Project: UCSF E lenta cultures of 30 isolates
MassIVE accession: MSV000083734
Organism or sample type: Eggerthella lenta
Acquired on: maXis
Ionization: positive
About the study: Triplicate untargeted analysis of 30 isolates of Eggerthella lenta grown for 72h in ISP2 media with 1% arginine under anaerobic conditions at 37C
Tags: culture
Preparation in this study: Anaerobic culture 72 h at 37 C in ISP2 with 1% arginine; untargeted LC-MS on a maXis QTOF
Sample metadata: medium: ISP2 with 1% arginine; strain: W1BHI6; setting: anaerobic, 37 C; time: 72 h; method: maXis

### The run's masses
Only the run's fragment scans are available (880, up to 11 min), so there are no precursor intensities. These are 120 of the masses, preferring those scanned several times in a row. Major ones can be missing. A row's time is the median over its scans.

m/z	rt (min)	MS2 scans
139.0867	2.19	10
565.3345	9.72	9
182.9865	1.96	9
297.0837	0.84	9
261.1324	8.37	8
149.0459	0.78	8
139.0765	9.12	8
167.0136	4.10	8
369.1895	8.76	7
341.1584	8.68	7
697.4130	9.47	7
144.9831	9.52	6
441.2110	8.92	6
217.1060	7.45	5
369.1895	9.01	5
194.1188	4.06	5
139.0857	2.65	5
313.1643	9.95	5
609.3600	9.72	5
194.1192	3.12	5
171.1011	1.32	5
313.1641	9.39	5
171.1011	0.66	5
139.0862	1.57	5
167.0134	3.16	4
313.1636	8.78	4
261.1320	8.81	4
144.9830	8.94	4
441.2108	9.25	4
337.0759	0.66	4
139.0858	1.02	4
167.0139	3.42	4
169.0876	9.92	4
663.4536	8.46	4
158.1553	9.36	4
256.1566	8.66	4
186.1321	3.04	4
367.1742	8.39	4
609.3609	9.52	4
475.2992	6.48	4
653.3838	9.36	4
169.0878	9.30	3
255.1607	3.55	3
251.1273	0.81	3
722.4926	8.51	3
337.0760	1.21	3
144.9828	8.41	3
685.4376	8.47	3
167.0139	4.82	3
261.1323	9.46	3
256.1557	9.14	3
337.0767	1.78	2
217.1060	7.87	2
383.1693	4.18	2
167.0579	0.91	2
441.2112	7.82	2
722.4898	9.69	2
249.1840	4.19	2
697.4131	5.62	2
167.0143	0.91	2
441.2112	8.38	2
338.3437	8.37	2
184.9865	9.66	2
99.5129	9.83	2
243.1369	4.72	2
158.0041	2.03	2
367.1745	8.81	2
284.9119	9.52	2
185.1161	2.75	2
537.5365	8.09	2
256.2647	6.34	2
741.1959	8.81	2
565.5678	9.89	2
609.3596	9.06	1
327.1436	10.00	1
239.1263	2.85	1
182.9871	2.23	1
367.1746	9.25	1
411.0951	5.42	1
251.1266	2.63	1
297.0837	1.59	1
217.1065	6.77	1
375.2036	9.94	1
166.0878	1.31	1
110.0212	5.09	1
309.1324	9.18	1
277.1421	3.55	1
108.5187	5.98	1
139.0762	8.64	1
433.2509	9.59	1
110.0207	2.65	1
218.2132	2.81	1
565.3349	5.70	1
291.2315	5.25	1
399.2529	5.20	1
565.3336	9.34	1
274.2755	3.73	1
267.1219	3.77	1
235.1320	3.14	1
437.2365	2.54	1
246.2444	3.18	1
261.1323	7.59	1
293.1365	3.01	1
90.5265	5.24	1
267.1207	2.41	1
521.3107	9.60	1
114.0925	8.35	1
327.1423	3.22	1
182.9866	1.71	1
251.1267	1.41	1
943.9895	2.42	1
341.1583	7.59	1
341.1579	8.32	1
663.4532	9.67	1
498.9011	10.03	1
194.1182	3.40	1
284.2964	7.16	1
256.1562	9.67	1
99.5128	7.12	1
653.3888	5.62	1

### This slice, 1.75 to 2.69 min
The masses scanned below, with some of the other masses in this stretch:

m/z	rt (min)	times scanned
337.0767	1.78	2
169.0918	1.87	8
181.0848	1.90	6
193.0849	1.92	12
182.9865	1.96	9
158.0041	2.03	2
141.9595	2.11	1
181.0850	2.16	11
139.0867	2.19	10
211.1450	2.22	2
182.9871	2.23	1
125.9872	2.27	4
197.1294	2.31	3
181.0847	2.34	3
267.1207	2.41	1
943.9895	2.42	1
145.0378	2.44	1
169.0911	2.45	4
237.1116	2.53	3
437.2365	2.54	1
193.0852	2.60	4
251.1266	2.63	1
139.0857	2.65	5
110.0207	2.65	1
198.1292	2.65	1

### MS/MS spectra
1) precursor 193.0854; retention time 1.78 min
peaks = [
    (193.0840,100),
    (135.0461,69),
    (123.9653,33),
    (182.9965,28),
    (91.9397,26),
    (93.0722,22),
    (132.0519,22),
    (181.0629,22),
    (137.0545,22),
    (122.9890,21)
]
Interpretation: No confident match or formula.

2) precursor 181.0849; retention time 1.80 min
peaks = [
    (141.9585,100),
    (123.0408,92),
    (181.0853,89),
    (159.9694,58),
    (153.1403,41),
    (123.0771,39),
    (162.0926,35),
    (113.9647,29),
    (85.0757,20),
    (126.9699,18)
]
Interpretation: Reads as inorganic or metal-containing ion. This scan alone may not settle the call. (p = 0.78)

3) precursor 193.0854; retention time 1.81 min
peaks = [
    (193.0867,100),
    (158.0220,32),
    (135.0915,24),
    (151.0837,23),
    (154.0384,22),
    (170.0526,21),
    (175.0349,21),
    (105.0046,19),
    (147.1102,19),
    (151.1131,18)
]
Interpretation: Low-mass fragments fit 135.0915 C8H11N2+.

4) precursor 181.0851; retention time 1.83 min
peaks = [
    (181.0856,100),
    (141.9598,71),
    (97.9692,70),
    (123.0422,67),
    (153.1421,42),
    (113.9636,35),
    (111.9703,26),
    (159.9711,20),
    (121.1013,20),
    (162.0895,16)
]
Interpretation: Ion formula probably C10H13O3+. This scan alone may not settle the call. Much of the strong signal is not assigned to this ion.

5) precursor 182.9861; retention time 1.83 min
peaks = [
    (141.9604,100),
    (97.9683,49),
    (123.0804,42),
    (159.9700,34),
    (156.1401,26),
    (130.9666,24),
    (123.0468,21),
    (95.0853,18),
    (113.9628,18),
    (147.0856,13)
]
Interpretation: Reads as inorganic or metal-containing ion. This scan alone may not settle the call. (p = 0.78)

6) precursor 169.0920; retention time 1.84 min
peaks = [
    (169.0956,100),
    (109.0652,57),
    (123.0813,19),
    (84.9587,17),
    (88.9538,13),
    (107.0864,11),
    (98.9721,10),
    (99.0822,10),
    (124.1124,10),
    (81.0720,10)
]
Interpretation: Low-mass fragments fit 124.1124 C8H14N+, 107.0864 C8H11+.

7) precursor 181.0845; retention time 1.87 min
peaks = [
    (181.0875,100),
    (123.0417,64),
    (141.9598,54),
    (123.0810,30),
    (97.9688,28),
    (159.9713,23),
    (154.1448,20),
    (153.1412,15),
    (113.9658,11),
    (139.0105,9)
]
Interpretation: Reads as inorganic or metal-containing ion. This scan alone may not settle the call. (p = 0.78)

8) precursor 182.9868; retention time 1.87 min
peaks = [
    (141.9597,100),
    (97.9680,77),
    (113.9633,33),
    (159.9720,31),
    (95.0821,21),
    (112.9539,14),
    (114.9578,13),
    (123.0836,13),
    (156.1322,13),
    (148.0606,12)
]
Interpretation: Reads as inorganic or metal-containing ion. This scan alone may not settle the call. (p = 0.77)

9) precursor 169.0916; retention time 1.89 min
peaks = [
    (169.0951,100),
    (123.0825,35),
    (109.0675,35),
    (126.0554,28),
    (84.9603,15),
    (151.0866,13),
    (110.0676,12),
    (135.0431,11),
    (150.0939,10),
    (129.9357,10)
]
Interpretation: Not annotated.

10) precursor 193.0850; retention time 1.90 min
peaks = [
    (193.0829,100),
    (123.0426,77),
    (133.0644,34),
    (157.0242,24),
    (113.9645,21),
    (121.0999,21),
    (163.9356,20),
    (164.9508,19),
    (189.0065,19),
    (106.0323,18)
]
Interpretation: Ion formula probably C9H14NaO3+. This scan alone may not settle the call.

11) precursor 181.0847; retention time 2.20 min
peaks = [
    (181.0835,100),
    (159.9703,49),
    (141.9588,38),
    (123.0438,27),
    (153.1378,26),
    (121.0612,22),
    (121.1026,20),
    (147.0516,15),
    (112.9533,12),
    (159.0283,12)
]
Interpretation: Unassigned.

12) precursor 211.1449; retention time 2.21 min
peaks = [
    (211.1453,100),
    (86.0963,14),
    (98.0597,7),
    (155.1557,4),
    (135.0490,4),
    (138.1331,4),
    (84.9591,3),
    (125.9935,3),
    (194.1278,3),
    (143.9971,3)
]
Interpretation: Ion formula probably C11H19N2O2+.

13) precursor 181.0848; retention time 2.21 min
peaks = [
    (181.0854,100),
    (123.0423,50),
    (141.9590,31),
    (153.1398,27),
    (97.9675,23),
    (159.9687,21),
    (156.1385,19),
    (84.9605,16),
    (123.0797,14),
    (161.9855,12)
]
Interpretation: No confident match or formula.

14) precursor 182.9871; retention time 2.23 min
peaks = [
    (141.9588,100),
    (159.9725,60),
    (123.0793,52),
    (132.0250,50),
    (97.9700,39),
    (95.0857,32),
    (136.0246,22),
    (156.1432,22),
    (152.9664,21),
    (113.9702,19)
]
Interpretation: Reads as iron adduct ion (FeC5H7N2O2+). This scan alone may not settle the call. (p = 0.66)

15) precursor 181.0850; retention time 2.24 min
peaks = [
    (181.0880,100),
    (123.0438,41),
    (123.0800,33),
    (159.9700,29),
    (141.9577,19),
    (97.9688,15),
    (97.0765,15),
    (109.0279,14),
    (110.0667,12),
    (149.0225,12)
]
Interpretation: Not annotated.

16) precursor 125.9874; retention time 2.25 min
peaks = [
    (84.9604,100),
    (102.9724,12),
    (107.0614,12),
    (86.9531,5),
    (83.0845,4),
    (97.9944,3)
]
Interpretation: Reads as inorganic or metal-containing ion. (p = 0.80)

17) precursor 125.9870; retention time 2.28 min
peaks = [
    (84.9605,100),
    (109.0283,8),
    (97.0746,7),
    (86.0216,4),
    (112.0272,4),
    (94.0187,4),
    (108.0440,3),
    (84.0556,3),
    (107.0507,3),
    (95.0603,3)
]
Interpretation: Reads as inorganic or metal-containing ion. This scan alone may not settle the call. (p = 0.78)

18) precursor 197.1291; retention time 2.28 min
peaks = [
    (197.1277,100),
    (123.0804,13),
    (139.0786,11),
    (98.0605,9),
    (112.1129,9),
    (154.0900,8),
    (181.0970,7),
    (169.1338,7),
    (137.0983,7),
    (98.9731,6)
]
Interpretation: Ion formula probably C10H17N2O2+.

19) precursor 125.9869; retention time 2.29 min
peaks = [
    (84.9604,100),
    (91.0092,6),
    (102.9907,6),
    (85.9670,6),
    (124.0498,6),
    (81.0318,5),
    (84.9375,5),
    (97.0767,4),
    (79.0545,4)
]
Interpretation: Reads as inorganic or metal-containing ion. This scan alone may not settle the call. (p = 0.78)

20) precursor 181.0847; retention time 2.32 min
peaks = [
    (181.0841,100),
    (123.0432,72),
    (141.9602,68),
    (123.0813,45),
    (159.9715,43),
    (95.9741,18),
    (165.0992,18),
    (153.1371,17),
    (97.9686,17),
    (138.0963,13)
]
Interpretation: Ion formula probably C8H14NaO3+. The call may need more than this one scan.

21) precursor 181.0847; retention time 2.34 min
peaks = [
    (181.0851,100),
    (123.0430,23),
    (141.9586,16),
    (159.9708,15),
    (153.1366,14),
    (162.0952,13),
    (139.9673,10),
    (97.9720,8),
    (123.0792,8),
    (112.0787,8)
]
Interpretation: No confident match or formula.

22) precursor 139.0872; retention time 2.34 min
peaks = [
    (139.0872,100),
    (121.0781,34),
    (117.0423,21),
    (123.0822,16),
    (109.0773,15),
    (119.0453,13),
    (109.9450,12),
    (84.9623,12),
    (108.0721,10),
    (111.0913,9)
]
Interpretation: Ion formula probably C7H11N2O+. This scan alone may not settle the call.

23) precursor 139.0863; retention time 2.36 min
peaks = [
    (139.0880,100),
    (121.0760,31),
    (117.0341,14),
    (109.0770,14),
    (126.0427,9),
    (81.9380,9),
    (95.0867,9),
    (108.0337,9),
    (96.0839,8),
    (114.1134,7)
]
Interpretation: Ion formula probably C7H11N2O+. This scan alone may not settle the call.

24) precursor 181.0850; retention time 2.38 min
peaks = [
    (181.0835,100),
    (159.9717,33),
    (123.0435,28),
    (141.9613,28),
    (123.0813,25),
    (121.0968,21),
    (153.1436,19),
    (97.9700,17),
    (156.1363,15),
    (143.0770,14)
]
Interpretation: Low-mass fragments fit 123.0813 C8H11O+.

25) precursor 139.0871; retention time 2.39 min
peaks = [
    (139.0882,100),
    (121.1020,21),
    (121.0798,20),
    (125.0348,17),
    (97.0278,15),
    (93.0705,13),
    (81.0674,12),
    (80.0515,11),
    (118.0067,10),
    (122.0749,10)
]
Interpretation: Low-mass fragments fit 93.0705 C7H9+.

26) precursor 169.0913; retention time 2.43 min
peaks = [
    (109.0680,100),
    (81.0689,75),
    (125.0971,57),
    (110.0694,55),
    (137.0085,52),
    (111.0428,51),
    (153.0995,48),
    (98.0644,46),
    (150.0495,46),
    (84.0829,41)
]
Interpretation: No annotation.

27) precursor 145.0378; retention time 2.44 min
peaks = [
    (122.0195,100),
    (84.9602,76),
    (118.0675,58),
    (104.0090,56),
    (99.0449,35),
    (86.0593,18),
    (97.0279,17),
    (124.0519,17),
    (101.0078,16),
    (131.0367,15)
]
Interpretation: Low-mass fragments fit 99.0449 C5H7O2+.

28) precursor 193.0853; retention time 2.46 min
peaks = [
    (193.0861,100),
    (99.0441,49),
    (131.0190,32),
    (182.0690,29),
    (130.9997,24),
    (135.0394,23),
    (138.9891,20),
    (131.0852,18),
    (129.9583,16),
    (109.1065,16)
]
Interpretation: Ion formula probably C11H13O3+. This scan alone may not settle the call. Much of the strong signal is not assigned to this ion.

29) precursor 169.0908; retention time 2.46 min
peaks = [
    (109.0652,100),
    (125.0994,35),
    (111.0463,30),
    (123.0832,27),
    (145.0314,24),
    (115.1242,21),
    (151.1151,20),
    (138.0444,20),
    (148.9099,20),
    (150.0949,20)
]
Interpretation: No confident match or formula.

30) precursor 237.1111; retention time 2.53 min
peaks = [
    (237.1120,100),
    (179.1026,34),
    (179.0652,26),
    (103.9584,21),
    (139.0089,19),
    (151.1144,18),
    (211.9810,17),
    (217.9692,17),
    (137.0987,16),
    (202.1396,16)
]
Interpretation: Unknown.

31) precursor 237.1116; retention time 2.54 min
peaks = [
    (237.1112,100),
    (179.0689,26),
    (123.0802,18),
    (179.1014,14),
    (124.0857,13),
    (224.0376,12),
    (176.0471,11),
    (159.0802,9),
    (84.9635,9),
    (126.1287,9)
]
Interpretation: Ion formula probably C11H18NaO4+. The call may need more than this one scan.

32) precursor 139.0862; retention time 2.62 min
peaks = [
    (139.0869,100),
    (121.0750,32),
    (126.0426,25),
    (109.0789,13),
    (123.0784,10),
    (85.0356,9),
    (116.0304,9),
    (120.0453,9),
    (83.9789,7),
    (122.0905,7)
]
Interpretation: Ion formula probably C7H11N2O+. This scan alone may not settle the call.

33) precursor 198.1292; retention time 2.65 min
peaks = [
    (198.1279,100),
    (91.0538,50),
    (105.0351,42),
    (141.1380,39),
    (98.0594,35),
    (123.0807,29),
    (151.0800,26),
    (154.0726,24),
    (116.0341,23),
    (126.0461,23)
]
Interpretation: Low-mass fragments fit 91.0538 C7H7+. Commonly read as 91.0538 (benzyl or tropylium), though other structures fit.

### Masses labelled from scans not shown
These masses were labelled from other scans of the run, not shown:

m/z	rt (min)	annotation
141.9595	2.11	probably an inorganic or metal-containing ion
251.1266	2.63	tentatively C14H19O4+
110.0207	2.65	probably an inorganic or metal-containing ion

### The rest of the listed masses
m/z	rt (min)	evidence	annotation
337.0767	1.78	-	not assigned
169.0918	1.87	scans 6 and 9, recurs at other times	not assigned (perhaps background, or a peak's tail)
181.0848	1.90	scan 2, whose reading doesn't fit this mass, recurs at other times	not assigned (perhaps background, or a peak's tail)
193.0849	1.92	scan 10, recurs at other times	tentatively C9H14NaO3+ (perhaps background, or a peak's tail)
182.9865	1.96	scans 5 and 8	probably an inorganic or metal-containing ion
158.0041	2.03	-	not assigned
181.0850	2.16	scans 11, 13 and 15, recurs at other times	not assigned (perhaps background, or a peak's tail)
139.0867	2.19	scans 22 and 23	tentatively C7H11N2O+
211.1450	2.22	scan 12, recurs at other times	tentatively C11H19N2O2+ (perhaps background, or a peak's tail)
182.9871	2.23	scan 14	probably an iron adduct ion
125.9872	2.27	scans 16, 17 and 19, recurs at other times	probably an inorganic or metal-containing ion (perhaps background, or a peak's tail)
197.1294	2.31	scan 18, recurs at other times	tentatively C10H17N2O2+ (perhaps background, or a peak's tail)
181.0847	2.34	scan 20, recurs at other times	tentatively C8H14NaO3+ (perhaps background, or a peak's tail)
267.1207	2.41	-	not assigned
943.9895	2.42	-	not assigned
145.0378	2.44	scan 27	not assigned
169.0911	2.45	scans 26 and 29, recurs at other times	not assigned (perhaps background, or a peak's tail)
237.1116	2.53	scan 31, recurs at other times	tentatively C11H18NaO4+ (perhaps background, or a peak's tail)
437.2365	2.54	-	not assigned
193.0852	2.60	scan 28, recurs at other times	tentatively C11H13O3+ (the spectrum may be mixed) (perhaps background, or a peak's tail)
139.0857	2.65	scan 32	tentatively C7H11N2O+
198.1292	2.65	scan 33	not assigned